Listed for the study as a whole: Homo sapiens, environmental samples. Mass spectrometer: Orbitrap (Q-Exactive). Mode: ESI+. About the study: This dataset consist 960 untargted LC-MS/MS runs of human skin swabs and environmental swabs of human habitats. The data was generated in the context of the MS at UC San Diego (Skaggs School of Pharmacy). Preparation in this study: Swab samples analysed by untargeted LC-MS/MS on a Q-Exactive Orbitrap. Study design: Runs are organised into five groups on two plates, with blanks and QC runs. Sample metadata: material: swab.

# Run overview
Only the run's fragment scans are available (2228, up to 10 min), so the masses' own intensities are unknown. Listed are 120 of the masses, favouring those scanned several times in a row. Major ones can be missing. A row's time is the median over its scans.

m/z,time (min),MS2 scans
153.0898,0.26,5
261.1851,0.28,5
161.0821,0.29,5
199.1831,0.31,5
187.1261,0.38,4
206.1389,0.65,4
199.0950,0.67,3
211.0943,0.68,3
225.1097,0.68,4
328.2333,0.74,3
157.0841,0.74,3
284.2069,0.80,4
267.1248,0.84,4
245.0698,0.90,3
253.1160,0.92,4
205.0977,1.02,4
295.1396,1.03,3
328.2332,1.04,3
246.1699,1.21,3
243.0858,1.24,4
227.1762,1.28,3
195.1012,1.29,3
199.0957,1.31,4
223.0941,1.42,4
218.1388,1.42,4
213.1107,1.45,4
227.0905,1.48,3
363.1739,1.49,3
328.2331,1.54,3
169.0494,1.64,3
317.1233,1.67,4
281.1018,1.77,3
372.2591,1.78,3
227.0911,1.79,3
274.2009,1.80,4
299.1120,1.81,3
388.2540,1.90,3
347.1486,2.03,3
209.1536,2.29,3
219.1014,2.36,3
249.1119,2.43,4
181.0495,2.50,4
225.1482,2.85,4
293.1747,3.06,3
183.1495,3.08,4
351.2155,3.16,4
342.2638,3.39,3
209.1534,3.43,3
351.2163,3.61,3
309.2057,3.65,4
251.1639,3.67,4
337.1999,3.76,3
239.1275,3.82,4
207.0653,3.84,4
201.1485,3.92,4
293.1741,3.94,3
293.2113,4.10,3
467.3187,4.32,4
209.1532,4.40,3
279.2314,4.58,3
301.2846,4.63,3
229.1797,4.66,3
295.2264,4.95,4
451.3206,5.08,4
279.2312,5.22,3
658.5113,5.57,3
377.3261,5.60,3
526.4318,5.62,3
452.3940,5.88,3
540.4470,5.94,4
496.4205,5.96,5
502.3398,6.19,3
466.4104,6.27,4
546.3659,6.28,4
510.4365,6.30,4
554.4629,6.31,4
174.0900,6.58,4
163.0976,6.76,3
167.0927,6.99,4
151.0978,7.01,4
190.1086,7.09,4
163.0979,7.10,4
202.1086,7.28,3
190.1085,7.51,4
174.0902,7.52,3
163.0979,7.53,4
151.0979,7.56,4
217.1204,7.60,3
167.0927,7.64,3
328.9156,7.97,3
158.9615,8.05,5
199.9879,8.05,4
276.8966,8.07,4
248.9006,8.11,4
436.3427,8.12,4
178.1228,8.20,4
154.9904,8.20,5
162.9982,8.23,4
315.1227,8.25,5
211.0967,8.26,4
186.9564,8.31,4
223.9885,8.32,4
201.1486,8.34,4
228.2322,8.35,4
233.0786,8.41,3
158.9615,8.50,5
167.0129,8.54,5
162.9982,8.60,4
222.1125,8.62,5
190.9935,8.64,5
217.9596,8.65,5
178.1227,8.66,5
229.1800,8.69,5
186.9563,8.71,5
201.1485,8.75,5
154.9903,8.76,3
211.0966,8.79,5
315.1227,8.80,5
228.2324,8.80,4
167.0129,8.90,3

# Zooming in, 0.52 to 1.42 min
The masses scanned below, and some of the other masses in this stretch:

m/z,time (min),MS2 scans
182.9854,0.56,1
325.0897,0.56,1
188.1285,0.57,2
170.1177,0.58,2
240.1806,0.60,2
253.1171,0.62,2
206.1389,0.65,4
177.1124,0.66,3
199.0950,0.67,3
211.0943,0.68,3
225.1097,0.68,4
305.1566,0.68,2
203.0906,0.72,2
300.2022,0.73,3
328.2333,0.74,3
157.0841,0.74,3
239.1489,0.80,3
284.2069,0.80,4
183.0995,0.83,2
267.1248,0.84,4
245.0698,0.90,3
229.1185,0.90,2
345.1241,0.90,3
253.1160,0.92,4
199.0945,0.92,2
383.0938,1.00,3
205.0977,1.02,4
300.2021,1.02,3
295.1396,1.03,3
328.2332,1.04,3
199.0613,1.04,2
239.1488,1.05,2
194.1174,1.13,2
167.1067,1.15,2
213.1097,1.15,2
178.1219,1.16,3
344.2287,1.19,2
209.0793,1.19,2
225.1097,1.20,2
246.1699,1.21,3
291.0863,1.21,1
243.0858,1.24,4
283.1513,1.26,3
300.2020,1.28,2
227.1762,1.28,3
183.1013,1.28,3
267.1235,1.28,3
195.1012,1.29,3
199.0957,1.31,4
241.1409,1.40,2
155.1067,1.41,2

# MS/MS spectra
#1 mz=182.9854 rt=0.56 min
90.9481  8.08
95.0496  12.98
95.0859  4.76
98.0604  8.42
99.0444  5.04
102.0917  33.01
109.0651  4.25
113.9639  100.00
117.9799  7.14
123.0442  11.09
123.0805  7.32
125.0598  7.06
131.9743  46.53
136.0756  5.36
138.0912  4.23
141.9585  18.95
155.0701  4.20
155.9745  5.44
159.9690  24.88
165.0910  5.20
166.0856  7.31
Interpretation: Likely iron adduct ion: FeC5H7N2O2+. (p = 0.70)

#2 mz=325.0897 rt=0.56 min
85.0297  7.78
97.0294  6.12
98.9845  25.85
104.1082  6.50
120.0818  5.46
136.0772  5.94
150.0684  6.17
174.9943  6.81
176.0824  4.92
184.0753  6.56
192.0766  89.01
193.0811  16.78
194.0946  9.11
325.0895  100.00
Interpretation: Ion formula probably C13H18NaO8+. This scan alone may not settle the call. (p = 0.84)

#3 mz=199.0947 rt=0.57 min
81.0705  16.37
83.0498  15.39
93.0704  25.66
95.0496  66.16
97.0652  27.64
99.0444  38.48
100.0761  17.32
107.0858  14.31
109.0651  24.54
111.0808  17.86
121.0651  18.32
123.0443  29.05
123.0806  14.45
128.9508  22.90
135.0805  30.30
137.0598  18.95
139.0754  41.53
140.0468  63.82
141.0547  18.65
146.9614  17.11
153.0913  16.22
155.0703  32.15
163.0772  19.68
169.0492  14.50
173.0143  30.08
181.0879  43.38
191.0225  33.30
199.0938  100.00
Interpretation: Small ions: 155.0703 C8H11O3+, 141.0547 C7H9O3+, 123.0443 C7H7O2+. No formula scored well. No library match.

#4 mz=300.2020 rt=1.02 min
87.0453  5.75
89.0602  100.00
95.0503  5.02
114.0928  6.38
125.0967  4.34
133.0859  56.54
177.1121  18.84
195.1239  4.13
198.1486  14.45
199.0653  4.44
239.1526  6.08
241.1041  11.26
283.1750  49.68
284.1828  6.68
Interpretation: [M+NH4]+ of C12H26O7: Hexaethylene glycol, OCCOCCOCCOCCOCCOCCO. (p = 0.90). Class: Organooxygen compounds.
Chance of each structure for C12H26O7 [M+NH4]+: Hexaethylene glycol, OCCOCCOCCOCCOCCOCCO, p=90%; not listed, p=10%

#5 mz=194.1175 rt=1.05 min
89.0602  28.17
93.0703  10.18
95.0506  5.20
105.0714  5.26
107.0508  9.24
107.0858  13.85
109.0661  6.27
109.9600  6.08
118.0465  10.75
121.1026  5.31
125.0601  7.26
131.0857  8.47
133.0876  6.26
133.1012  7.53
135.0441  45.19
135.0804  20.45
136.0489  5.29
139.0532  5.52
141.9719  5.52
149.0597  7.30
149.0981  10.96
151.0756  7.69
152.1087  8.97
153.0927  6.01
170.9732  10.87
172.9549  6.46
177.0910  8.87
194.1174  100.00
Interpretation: Composition C11H16NO2+; not identified further. (p = 1.00)

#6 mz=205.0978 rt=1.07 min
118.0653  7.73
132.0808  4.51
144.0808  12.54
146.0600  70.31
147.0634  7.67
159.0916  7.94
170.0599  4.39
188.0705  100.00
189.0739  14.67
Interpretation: Neutral formula C11H12N2O2 ([M+H]+); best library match Tryptophan, SMILES NC(Cc1c[nH]c2ccccc12)C(=O)O. Could also be O=C(O)CNCc1c[nH]c2ccccc12. Compound class: Indoles and derivatives.

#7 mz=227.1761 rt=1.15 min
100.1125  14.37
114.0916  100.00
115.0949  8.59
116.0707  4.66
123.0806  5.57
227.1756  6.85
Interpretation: Composition C12H23N2O2+; not identified further. (p = 0.92)

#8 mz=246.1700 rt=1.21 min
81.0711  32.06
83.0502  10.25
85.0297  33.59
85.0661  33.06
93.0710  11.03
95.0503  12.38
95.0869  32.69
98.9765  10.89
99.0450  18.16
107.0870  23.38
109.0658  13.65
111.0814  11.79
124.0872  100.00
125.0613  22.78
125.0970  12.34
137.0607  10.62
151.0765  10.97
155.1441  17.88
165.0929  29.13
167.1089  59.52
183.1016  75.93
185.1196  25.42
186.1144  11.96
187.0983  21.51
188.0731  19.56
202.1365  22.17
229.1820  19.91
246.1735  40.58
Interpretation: Composition C12H24NO4+; not identified further. This scan alone may not settle the call.

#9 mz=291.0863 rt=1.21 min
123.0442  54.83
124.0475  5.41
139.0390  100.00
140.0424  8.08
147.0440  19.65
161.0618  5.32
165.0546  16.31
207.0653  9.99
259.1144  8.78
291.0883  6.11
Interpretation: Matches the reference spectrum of epicatechin. Formula C15H14O6, ion [M+H]+, structure Oc1cc(O)c2c(c1)OC(c1ccc(O)c(O)c1)C(O)C2. Could also be 3`,4,4`,5,7-Pentahydroxyflavan (Oc1cc(O)c2c(c1)OC(c1ccc(O)c(O)c1)CC2O). Class: Phenylpropanoids and polyketides / Flavonoids.

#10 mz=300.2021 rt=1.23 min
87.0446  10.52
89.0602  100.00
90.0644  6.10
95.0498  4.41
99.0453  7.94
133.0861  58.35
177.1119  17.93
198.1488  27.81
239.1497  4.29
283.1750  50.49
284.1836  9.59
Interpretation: Composition C12H30NO7+; not identified further. (p = 1.00) Class: Organooxygen compounds.

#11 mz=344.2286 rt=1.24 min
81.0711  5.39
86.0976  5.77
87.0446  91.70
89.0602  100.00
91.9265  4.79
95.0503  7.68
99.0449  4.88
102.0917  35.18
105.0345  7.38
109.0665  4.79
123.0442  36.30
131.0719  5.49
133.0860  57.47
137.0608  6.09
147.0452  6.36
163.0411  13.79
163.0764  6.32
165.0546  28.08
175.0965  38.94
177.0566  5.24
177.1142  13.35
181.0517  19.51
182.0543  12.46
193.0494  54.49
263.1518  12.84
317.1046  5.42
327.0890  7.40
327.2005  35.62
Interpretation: Composition C14H34NO8+; not identified further. (p = 1.00)

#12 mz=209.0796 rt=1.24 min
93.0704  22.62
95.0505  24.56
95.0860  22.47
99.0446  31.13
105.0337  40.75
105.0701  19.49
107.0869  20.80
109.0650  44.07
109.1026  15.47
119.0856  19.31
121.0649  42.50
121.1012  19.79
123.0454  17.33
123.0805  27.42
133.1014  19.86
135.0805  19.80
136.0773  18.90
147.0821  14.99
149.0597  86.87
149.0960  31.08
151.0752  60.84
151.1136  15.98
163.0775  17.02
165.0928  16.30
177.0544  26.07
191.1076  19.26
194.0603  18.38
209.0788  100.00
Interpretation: Losses from the precursor: CH4O to 177.0544, C2H4O2 to 149.0597. Small ions: 121.0649 C8H9O+, 109.0650 C7H9O+, 99.0446 C5H7O2+, 95.0860 C7H11+, 93.0704 C7H9+. No formula scored well. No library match.

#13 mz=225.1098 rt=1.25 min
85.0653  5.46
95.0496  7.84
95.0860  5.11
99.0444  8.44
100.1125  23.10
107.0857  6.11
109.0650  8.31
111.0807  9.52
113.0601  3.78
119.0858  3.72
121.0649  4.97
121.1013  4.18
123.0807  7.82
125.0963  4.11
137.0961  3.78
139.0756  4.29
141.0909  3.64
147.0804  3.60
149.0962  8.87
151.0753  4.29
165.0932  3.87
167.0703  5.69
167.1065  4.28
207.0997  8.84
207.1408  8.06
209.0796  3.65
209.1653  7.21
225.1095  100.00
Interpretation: Losses from the precursor: H2O to 207.0997. Ion formula probably C10H18NaO4+. (p = 0.74)

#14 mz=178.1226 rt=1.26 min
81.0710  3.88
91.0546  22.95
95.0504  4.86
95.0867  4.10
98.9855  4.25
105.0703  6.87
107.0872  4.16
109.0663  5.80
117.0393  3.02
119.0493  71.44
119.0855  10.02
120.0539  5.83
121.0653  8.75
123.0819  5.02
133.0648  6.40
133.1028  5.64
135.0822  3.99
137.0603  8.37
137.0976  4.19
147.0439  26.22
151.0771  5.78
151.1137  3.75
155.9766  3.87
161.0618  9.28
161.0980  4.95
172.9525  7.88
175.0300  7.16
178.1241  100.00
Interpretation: Losses from the precursor: C3H9N to 119.0493. Composition C11H16NO+; not identified further. This scan alone may not settle the call. (p = 0.92)

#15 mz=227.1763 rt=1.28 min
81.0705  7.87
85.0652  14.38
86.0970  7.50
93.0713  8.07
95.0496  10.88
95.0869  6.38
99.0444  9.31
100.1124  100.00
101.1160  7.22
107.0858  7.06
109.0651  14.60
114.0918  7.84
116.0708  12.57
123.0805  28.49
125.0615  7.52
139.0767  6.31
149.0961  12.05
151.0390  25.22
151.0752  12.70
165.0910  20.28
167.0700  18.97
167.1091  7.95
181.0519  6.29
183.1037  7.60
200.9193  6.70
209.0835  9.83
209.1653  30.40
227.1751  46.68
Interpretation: Losses from the precursor: H2O to 209.1653. Likely formula C12H22N2O2 ([M+H]+, ion C12H23N2O2+). (p = 0.75).
Chance of each structure for C12H22N2O2 [M+H]+: 1,8-diazacyclotetradecane-2,7-dione, O=C1CCCCC(=O)NCCCCCCN1, p=36%; not listed, p=64%

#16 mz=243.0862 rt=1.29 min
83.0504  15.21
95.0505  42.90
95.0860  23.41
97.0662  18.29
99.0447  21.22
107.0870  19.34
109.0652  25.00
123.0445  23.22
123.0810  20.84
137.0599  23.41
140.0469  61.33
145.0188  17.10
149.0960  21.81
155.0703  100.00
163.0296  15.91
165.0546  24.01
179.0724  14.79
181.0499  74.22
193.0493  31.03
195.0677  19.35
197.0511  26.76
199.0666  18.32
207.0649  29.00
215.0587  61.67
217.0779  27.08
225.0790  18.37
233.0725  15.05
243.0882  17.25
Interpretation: Losses from the precursor: 2 H2O to 207.0649. [M+H]+ of C11H14O6; best candidate, uncertain: 2,3-dihydroxy-1-(4-hydroxy-3,5-dimethoxyphenyl)propan-1-one, COc1cc(C(=O)C(O)CO)cc(OC)c1O.

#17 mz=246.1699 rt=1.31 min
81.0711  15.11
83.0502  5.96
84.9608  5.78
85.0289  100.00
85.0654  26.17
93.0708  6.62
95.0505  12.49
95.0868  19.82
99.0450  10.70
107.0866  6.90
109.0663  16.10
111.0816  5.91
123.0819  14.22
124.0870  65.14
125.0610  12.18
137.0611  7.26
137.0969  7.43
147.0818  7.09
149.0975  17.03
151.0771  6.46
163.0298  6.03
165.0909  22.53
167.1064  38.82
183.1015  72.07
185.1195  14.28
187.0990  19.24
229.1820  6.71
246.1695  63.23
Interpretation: Ion formula probably C12H24NO4+. (p = 0.64)

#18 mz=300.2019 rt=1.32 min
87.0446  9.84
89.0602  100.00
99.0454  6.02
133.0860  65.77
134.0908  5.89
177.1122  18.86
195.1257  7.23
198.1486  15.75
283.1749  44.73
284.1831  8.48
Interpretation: [M+NH4]+ of C12H26O7: Hexaethylene glycol, OCCOCCOCCOCCOCCOCCO. (p = 0.91). Class: Organooxygen compounds.
Chance of each structure for C12H26O7 [M+NH4]+: Hexaethylene glycol, OCCOCCOCCOCCOCCOCCO, p=91%; not listed, p=9%

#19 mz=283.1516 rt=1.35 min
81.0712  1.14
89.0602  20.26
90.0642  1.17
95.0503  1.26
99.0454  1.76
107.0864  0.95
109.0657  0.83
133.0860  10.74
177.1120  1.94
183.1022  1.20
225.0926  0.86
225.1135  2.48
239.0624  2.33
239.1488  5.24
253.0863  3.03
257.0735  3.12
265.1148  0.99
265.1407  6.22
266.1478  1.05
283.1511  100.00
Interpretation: Losses from the precursor: H2O to 265.1407. Ion formula probably C13H24NaO5+. This scan alone may not settle the call. (p = 0.85)

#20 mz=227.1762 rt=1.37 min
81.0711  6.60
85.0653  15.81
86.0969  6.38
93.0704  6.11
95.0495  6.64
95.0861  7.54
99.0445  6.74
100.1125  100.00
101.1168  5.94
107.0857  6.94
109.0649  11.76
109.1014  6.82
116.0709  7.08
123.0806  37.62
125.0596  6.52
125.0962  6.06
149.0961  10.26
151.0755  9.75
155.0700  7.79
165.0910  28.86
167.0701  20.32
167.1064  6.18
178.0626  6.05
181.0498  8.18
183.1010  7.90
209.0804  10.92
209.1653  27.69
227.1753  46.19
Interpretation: Losses from the precursor: H2O to 209.1653. Likely formula C12H22N2O2 ([M+H]+, ion C12H23N2O2+). (p = 0.75).
Chance of each structure for C12H22N2O2 [M+H]+: 1,8-diazacyclotetradecane-2,7-dione, O=C1CCCCC(=O)NCCCCCCN1, p=36%; not listed, p=64%

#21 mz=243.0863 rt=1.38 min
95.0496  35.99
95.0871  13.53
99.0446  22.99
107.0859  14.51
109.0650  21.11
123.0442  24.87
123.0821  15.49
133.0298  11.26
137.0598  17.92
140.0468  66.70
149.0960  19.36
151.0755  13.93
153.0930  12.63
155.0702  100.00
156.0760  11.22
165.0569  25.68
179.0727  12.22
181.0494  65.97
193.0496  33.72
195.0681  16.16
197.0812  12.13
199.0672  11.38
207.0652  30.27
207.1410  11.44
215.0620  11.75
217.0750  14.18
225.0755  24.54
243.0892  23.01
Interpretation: Losses from the precursor: H2O to 225.0755, 2 H2O to 207.0652, CH2O2 to 197.0812. [M+H]+ of C11H14O6; best candidate, uncertain: 2,3-dihydroxy-1-(4-hydroxy-3,5-dimethoxyphenyl)propan-1-one, COc1cc(C(=O)C(O)CO)cc(OC)c1O. (p = 0.59).
Chance of each structure for C11H14O6 [M+H]+: 2,3-dihydroxy-1-(4-hydroxy-3,5-dimethoxyphenyl)propan-1-one, COc1cc(C(=O)C(O)CO)cc(OC)c1O, p=59%; methyl 2-hydroxy-2-(4-hydroxy-3,5-dimethoxyphenyl)acetate, COC(=O)C(O)c1cc(OC)c(O)c(OC)c1, p=3%; not listed, p=38%

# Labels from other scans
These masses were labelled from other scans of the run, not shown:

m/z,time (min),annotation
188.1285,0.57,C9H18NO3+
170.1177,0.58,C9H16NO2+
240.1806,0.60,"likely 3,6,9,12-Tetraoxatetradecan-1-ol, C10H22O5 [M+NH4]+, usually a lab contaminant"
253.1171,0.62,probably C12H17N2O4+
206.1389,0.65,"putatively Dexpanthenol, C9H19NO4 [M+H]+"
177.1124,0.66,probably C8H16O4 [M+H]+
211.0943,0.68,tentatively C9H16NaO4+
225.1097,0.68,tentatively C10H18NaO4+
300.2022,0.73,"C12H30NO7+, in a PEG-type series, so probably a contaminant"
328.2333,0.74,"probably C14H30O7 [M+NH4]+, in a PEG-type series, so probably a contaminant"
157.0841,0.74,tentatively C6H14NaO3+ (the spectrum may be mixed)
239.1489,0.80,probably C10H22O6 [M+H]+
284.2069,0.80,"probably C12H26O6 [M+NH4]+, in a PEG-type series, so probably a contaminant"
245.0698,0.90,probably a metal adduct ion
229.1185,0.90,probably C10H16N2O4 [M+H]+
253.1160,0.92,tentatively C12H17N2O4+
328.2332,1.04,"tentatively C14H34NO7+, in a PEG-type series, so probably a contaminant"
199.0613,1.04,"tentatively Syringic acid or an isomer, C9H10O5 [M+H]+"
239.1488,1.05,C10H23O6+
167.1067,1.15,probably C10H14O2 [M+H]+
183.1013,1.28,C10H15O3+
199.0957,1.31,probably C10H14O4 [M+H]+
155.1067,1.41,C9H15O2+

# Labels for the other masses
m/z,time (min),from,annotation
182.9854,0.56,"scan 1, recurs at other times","probably an iron adduct ion (perhaps background, or a peak's tail)"
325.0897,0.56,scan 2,tentatively C13H18NaO8+
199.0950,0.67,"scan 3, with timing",probably [M+Na]+ of the molecule that gives 177.1124 (C8H16O4)
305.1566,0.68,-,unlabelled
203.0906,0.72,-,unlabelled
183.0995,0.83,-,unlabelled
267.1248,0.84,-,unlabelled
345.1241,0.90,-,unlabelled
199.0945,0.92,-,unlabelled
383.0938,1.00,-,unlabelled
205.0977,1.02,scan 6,"putatively Tryptophan or an isomer, C11H12N2O2 [M+H]+"
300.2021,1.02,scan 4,"Hexaethylene glycol, C12H26O7 [M+NH4]+, usually a lab contaminant"
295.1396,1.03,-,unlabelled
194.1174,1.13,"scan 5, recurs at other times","C11H16NO2+ (perhaps background, or a peak's tail)"
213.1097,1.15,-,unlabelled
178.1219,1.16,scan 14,probably C11H16NO+
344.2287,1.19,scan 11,"C14H34NO8+, in a PEG-type series, so probably a contaminant"
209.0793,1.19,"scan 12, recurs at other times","unlabelled (perhaps background, or a peak's tail)"
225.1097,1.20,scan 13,tentatively C10H18NaO4+
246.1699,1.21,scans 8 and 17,probably C12H24NO4+
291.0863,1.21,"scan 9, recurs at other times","putatively epicatechin or an isomer, C15H14O6 [M+H]+ (perhaps background, or a peak's tail)"
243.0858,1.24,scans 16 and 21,"tentatively 2,3-dihydroxy-1-(4-hydroxy-3,5-dimethoxyphenyl)propan-1-one, C11H14O6 [M+H]+"
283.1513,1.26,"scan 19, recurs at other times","tentatively C13H24NaO5+ (perhaps background, or a peak's tail)"
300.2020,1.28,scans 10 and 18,"Hexaethylene glycol, C12H26O7 [M+NH4]+, usually a lab contaminant"
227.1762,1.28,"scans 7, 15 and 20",probably C12H22N2O2 [M+H]+
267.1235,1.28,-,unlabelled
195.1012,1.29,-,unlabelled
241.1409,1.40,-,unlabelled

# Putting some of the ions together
- At 0.66 min, 2 masses probably come from one molecule, C8H16O4: 177.1124 [M+H]+ and 199.0950 [M+Na]+.